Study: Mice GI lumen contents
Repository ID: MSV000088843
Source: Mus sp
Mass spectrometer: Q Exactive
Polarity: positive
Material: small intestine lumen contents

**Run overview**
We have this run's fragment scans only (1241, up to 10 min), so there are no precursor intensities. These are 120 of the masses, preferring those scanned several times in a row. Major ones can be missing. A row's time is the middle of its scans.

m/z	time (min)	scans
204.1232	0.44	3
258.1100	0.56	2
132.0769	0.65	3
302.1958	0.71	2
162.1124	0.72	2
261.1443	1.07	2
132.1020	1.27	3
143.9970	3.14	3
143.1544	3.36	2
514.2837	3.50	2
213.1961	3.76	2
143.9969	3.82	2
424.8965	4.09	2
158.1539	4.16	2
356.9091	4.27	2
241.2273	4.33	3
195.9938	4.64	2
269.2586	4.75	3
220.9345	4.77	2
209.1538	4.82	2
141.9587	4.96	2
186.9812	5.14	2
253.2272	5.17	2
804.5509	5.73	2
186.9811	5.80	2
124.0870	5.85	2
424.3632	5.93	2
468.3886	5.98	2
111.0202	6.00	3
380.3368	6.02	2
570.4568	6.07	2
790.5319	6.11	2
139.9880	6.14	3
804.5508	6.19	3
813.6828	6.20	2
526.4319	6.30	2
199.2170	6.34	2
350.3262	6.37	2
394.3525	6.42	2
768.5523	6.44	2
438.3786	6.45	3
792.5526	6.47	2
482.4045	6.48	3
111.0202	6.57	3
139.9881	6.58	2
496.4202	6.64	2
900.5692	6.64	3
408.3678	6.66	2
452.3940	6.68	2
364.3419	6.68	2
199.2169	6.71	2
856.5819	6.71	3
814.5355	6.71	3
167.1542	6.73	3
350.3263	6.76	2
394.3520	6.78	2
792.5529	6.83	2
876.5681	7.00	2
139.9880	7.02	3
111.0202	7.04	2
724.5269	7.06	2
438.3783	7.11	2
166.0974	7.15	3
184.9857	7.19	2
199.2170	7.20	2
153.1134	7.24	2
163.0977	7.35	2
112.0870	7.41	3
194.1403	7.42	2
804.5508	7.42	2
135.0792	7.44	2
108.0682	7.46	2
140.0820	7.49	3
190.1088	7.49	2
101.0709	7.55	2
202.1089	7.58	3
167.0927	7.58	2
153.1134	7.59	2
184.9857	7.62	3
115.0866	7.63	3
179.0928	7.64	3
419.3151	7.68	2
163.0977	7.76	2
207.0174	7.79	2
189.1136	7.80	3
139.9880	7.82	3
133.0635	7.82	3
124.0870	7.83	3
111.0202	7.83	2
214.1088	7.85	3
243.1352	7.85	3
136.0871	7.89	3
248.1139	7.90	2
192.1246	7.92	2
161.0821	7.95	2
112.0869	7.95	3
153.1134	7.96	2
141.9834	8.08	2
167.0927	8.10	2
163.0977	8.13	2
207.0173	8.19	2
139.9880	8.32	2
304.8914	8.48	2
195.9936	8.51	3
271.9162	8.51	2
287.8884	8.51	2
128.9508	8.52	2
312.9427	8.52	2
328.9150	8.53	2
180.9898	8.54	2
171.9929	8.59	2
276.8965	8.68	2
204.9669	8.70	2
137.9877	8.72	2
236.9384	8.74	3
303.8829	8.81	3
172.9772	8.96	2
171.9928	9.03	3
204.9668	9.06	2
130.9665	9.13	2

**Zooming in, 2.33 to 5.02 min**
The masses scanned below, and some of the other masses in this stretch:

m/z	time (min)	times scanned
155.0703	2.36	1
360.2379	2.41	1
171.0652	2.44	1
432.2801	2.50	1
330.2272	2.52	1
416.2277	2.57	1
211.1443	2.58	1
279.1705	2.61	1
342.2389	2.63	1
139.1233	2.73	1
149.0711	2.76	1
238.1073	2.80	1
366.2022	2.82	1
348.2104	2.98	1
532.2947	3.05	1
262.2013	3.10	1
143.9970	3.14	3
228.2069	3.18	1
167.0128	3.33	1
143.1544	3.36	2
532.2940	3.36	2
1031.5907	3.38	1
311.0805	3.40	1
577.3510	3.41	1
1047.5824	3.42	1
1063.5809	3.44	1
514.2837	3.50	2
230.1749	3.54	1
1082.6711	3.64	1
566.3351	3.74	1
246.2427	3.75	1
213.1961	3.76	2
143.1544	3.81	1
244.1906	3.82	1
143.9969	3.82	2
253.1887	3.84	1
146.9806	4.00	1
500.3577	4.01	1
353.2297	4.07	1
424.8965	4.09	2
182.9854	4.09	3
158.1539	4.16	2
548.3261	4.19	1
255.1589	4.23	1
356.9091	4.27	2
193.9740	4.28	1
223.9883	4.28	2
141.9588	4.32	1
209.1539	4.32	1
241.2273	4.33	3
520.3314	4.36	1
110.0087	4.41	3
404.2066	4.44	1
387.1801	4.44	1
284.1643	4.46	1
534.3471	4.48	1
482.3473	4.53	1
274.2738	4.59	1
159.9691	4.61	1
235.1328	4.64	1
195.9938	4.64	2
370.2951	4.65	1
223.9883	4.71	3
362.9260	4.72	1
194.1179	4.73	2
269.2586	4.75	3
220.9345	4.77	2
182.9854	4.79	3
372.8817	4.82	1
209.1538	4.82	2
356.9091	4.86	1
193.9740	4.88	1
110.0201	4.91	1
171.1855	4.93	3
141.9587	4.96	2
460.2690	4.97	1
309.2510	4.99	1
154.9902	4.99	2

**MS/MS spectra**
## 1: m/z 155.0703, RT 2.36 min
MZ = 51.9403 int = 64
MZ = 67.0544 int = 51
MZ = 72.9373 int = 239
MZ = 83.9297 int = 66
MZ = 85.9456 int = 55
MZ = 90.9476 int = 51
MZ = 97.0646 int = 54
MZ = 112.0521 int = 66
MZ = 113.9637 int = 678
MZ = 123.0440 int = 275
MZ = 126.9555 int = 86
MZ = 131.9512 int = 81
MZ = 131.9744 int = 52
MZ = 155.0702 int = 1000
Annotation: Ion formula probably C8H11O3+. The call may need more than this one scan.

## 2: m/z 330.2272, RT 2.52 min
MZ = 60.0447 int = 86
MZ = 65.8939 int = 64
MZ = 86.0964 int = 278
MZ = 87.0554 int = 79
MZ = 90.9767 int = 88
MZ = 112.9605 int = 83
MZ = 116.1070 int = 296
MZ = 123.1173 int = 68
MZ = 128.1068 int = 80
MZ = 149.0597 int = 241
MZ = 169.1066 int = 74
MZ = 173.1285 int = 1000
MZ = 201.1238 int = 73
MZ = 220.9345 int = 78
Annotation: Ion formula probably C17H32NO5+. This scan alone may not settle the call. Some main peaks are unassigned, so the spectrum may be mixed.

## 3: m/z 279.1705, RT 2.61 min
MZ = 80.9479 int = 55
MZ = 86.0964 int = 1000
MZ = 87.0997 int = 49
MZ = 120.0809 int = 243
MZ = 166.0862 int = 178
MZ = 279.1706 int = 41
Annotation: [M+H]+ of C15H22N2O3; a weak lead is H-Leu-Phe-OH, CC(C)CC(N)C(=O)NC(Cc1ccccc1)C(=O)O or something close to it. (p = 0.52). Likely class: Carboxylic acids and derivatives.
Peaks:
86.0964 = C5H12N+
120.0809 = C8H10N+
166.0862 = C9H12NO2+
279.1706 = C15H23N2O3+ precursor

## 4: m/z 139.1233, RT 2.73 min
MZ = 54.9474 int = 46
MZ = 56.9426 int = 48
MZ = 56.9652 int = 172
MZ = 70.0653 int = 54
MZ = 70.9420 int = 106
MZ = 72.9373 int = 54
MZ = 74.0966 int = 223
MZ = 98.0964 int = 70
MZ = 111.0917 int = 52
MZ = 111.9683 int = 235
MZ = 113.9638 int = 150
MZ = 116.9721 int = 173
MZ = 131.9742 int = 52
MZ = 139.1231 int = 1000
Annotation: Ion formula probably C8H15N2+. The call may need more than this one scan.

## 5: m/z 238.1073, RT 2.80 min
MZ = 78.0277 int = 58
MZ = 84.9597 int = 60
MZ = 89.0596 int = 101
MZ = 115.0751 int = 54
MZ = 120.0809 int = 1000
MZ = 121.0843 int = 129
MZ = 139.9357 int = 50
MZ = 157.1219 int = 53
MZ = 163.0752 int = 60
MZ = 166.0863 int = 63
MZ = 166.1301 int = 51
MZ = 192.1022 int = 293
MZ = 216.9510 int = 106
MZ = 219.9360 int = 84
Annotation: Tentatively N-lactoyl-phenylalanine, CC(O)C(=O)NC(Cc1ccccc1)C(=O)O (C12H15NO4, [M+H]+). (p = 0.62). Likely class: Carboxylic acids and derivatives. This scan alone may not settle the call.
Ranked candidates for C12H15NO4 [M+H]+:
N-lactoyl-phenylalanine, CC(O)C(=O)NC(Cc1ccccc1)C(=O)O: 62%
something else: 38%
Peaks:
89.0596 = C4H9O2+
115.0751 = C6H11O2+
120.0809 = C8H10N+
163.0752 = C10H11O2+ (C2H5NO2 lost)
166.0863 = C9H12NO2+ (C3H4O2 lost)
192.1022 = C11H14NO2+ (CH2O2 lost)

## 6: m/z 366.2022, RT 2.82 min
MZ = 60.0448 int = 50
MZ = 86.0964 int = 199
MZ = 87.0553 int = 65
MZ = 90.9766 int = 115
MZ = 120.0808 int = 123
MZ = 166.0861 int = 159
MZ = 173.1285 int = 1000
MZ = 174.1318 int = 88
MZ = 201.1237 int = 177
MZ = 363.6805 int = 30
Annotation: [M+H]+ of C18H27N3O5; a weak lead is Ser-Leu-Phe, CC(C)CC(NC(=O)C(N)CO)C(=O)NC(Cc1ccccc1)C(=O)O or something close to it. (p = 0.53). Likely class: Polypeptides.
Ranked candidates for C18H27N3O5 [M+H]+:
Ser-Leu-Phe, CC(C)CC(NC(=O)C(N)CO)C(=O)NC(Cc1ccccc1)C(=O)O: 26%
Ser-Ile-Phe, CCC(C)C(NC(=O)C(N)CO)C(=O)NC(Cc1ccccc1)C(=O)O: 7%
something else: 67%
Peaks:
60.0448 = C2H6NO+
86.0964 = C5H12N+
87.0553 = C3H7N2O+
120.0808 = C8H10N+
166.0861 = C9H12NO2+
173.1285 = C8H17N2O2+
201.1237 = C9H17N2O3+

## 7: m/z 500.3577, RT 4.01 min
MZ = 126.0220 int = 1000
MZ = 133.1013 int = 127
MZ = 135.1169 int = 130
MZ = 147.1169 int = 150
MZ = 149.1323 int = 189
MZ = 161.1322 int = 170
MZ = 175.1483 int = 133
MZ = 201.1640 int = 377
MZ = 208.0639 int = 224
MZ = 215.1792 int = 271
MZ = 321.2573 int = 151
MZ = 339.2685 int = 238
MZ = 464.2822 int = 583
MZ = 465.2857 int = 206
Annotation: C27H50NO7+; most likely C27H46O7 as [M+NH4]+. No structure assigned. (p = 0.88). Likely class: Steroids and steroid derivatives. This scan alone may not settle the call.
Peaks:
133.1013 = C10H13+
135.1169 = C10H15+
147.1169 = C11H15+
149.1323 = C11H17+
161.1322 = C12H17+
175.1483 = C13H19+
201.1640 = C15H21+
215.1792 = C16H23+
321.2573 = C24H33+
339.2685 = C24H35O+

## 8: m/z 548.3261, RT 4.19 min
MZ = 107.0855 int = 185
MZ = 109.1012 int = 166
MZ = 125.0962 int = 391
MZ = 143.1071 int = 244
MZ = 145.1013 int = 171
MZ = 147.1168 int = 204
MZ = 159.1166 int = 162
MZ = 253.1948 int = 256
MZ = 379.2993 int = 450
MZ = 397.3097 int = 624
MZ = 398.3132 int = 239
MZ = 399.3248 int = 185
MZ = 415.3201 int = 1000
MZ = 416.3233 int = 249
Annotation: Ion formula probably C27H50NO8S+. This scan alone may not settle the call.

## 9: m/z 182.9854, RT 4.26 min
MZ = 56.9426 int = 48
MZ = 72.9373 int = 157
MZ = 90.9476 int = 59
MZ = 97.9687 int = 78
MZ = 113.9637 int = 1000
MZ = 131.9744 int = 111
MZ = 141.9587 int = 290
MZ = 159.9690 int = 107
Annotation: Likely inorganic or metal-containing ion. (p = 0.80)

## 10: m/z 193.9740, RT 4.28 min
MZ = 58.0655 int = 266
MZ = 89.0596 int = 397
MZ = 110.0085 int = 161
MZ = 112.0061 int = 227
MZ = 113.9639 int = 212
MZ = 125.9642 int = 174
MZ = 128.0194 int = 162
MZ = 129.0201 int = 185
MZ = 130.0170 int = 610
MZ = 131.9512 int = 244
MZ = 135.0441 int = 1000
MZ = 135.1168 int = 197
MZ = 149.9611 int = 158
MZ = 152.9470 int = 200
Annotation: Unassigned.

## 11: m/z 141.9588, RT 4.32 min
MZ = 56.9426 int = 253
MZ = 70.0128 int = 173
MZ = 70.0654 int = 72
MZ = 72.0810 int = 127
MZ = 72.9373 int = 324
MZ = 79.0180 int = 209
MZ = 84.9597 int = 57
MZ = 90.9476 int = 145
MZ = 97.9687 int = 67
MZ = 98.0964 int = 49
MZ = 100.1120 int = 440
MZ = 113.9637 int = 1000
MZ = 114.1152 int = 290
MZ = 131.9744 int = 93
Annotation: Likely inorganic or metal-containing ion. (p = 0.80)

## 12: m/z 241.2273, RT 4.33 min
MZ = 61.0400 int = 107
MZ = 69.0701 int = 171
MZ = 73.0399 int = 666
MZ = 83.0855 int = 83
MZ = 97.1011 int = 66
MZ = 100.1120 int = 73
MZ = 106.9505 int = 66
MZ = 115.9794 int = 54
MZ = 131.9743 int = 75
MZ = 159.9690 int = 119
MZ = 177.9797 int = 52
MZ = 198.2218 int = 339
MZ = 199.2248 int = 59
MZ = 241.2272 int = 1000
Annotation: C14H29N2O+; most likely C14H28N2O as [M+H]+. No structure assigned. (p = 0.87).
Ranked candidates for C14H28N2O [M+H]+:
5,5-dipentyl-1,3-diazinan-2-one, CCCCCC1(CCCCC)CNC(=O)NC1: 8%
4-undecylimidazolidin-2-one, CCCCCCCCCCCC1CNC(=O)N1: 8%
something else: 84%
Peaks:
69.0701 = C5H9+
73.0399 = C2H5N2O+
83.0855 = C6H11+
97.1011 = C7H13+
100.1120 = C6H14N+
198.2218 = C13H28N+ (HNCO lost)
241.2272 = C14H29N2O+ precursor

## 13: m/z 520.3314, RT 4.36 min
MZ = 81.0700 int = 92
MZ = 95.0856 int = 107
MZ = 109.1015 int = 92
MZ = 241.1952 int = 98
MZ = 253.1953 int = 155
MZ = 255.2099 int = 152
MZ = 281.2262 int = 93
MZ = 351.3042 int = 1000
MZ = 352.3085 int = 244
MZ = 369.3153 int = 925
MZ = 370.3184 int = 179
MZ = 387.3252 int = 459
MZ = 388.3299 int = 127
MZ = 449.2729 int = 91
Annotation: C26H50NO7S+; most likely C26H46O7S as [M+NH4]+. No structure assigned.

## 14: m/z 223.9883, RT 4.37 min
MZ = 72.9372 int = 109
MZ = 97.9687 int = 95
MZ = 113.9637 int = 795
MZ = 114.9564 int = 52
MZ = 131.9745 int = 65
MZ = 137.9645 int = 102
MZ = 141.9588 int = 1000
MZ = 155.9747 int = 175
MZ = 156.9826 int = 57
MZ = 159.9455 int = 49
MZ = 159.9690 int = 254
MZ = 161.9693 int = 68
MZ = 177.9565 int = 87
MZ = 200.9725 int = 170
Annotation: Likely inorganic or metal-containing ion. (p = 0.80)

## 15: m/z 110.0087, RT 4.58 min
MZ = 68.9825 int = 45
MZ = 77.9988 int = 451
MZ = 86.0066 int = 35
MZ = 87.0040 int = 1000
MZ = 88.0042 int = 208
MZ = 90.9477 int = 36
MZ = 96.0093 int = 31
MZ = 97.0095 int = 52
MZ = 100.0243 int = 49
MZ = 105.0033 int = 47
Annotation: Probably not a sample metabolite as such: magnesium adduct ion, MgC3H4NO2+. (p = 0.94)

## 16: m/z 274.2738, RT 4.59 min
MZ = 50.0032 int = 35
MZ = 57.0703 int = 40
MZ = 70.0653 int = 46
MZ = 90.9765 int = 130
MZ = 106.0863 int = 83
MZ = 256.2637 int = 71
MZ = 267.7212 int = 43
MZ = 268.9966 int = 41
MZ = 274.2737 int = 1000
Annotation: Ion formula C16H36NO2+; adduct and structure open.

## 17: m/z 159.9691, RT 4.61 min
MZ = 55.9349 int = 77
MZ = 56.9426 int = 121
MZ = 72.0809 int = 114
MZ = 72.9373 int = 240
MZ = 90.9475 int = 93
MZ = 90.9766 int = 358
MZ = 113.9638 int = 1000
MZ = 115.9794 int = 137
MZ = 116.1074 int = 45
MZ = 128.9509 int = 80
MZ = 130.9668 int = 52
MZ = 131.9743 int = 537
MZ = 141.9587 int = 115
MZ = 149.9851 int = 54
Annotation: Likely inorganic or metal-containing ion. (p = 0.80)

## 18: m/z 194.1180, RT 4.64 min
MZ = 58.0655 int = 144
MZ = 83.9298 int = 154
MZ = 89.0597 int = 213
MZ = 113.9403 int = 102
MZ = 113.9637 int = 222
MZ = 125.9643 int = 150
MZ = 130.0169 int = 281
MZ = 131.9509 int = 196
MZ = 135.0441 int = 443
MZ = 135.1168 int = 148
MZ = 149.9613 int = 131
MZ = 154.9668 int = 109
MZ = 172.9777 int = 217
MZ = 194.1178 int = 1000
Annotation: Ion formula probably C11H16NO2+. This scan alone may not settle the call.

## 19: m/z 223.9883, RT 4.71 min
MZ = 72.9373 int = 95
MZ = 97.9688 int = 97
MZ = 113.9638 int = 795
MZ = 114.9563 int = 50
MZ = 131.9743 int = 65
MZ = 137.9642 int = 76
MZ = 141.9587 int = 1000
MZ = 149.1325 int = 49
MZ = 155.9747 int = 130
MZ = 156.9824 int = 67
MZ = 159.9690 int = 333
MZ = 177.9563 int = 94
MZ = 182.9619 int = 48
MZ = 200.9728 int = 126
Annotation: Likely inorganic or metal-containing ion. (p = 0.80)

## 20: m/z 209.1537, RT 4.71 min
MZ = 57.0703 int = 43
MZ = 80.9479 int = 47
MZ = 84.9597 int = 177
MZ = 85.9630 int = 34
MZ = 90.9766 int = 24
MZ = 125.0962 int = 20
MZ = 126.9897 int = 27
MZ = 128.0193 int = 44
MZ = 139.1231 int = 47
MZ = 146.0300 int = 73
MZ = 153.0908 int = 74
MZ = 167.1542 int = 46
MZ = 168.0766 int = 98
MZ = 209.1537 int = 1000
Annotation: Ion formula probably C13H21O2+. The call may need more than this one scan.

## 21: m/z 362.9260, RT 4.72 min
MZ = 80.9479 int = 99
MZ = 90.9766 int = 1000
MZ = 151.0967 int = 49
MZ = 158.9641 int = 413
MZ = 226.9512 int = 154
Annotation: Likely salt cluster ion. (p = 0.94)

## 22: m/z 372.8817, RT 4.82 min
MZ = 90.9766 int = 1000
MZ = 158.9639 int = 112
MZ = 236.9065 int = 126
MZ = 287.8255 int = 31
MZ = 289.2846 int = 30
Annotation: Likely inorganic or metal-containing ion. (p = 0.80)

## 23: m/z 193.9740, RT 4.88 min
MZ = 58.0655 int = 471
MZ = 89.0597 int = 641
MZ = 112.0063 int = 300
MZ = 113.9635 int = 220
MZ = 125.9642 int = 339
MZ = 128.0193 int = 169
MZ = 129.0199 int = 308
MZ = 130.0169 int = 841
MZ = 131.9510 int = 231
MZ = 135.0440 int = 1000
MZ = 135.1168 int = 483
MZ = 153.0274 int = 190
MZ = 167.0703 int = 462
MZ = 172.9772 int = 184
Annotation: Not annotated.

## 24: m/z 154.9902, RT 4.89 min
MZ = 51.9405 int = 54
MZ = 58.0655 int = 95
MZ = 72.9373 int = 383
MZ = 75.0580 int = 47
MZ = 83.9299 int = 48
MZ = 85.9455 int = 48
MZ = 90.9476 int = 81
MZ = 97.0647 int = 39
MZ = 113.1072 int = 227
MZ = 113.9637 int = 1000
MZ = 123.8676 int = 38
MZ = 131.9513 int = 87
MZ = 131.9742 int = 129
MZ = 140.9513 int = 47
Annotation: Likely inorganic or metal-containing ion. (p = 0.80)

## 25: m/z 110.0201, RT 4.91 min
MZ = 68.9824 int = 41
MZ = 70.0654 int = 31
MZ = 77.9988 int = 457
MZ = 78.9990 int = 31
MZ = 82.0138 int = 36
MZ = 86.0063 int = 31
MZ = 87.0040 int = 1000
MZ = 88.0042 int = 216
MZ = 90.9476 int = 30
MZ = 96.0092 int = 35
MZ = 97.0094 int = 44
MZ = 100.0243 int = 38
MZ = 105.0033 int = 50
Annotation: Likely inorganic or metal-containing ion. (p = 0.91)

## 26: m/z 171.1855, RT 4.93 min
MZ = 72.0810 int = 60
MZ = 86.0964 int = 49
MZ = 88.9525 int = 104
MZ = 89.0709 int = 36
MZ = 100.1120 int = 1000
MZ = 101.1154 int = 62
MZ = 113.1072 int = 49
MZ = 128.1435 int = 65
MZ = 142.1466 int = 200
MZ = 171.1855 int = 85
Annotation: C10H23N2+; most likely C10H22N2 as [M+H]+. No structure assigned. (p = 0.89).
Ranked candidates for C10H22N2 [M+H]+:
N,N,N',N'-tetraethylethene-1,2-diamine, CCN(C=CN(CC)CC)CC: 17%
something else: 83%
Peaks:
72.0810 = C4H10N+ (C6H13N lost)
86.0964 = C5H12N+ (C5H11N lost)
100.1120 = C6H14N+ (C4H9N lost)
113.1072 = C6H13N2+ (C4H10 lost)
128.1435 = C8H18N+ (C2H5N lost)
171.1855 = C10H23N2+ precursor

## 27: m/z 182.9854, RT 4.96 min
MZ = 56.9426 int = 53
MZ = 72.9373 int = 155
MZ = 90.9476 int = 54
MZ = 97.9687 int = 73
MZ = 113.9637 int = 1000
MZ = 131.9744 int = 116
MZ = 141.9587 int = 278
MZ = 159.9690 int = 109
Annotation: Likely inorganic or metal-containing ion. (p = 0.80)

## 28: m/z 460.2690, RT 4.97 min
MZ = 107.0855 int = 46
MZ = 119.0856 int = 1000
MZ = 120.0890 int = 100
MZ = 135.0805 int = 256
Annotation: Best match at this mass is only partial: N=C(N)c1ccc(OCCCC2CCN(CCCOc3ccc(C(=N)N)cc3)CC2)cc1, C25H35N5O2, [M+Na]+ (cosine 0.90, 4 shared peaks). Fragments with one fitting formula: 135.0805 C9H11O+, 119.0856 C9H11+.

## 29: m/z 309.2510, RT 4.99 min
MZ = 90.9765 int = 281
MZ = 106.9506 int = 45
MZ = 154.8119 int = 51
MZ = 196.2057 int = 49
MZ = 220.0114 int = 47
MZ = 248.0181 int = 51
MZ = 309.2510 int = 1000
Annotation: Ion formula probably C16H34N2NaO2+. Another ion of the same compound would help confirm this.

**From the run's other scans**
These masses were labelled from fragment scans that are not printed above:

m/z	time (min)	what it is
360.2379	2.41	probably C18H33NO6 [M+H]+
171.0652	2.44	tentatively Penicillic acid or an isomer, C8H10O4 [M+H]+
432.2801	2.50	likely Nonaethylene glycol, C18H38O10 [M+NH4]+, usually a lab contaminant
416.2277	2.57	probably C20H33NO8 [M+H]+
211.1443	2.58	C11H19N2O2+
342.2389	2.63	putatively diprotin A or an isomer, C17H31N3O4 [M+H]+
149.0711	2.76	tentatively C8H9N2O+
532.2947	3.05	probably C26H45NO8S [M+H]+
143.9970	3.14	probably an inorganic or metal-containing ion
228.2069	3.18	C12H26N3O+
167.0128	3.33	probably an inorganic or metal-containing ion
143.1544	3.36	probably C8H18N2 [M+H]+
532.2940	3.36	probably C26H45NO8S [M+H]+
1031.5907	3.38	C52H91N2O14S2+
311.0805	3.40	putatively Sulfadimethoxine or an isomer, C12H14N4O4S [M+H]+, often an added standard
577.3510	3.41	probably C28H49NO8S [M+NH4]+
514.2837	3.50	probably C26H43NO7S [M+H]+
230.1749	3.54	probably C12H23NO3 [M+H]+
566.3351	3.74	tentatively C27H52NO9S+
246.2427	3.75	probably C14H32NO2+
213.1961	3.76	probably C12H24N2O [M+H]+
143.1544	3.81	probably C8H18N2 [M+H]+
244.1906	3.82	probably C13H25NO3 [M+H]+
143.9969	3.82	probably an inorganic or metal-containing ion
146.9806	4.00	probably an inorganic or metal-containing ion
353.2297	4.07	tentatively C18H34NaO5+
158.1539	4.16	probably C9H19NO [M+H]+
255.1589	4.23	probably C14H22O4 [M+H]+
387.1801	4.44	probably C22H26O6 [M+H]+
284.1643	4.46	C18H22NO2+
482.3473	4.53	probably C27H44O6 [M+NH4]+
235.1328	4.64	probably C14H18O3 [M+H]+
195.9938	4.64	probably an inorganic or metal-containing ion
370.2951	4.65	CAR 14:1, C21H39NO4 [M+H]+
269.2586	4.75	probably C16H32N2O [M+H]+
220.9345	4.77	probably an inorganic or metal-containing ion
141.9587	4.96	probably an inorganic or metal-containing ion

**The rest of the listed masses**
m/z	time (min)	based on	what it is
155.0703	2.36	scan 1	tentatively C8H11O3+
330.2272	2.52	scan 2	tentatively C17H32NO5+ (the spectrum may be mixed)
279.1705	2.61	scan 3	tentatively H-Leu-Phe-OH or an isomer, C15H22N2O3 [M+H]+
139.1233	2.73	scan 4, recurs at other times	tentatively C8H15N2+ (perhaps background, or a peak's tail)
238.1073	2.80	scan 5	tentatively N-lactoyl-phenylalanine, C12H15NO4 [M+H]+
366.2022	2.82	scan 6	tentatively Ser-Leu-Phe or an isomer, C18H27N3O5 [M+H]+
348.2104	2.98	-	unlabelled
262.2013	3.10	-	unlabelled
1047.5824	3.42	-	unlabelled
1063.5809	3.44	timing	probably [2M+H]+ of the molecule that gives 532.2940 (C26H45NO8S)
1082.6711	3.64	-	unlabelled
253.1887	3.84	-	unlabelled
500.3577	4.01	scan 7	probably C27H46O7 [M+NH4]+
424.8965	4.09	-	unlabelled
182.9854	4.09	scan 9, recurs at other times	probably an inorganic or metal-containing ion (perhaps background, or a peak's tail)
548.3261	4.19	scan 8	tentatively C27H50NO8S+
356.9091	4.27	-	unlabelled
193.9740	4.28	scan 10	unlabelled
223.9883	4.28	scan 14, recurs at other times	probably an inorganic or metal-containing ion (perhaps background, or a peak's tail)
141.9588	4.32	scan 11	probably an inorganic or metal-containing ion
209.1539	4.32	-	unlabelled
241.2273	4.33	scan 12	probably C14H28N2O [M+H]+
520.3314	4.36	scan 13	probably C26H46O7S [M+NH4]+
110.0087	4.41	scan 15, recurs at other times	probably a magnesium adduct ion (perhaps background, or a peak's tail)
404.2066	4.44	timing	probably [M+NH4]+ of the molecule that gives 387.1801 (C22H26O6)
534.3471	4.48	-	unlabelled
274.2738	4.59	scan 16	probably C16H36NO2+
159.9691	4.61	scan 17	probably an inorganic or metal-containing ion
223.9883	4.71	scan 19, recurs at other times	probably an inorganic or metal-containing ion (perhaps background, or a peak's tail)
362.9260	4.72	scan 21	probably a salt cluster ion
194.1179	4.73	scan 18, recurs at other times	tentatively C11H16NO2+ (perhaps background, or a peak's tail)
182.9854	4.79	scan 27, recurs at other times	probably an inorganic or metal-containing ion (perhaps background, or a peak's tail)
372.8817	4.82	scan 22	probably an inorganic or metal-containing ion
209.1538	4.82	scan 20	tentatively C13H21O2+
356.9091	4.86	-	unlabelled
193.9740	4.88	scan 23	unlabelled
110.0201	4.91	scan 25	probably an inorganic or metal-containing ion
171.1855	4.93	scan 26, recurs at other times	probably C10H22N2 [M+H]+ (perhaps background, or a peak's tail)
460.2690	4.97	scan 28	unlabelled
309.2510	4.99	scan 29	tentatively C16H34N2NaO2+
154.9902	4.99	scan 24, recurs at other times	probably an inorganic or metal-containing ion (perhaps background, or a peak's tail)

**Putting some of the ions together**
- At 3.36 min, 2 masses probably come from one molecule, C26H45NO8S: 532.2940 [M+H]+ and 1063.5809 [2M+H]+.
- At 4.44 min, 2 masses probably come from one molecule, C22H26O6: 387.1801 [M+H]+ and 404.2066 [M+NH4]+.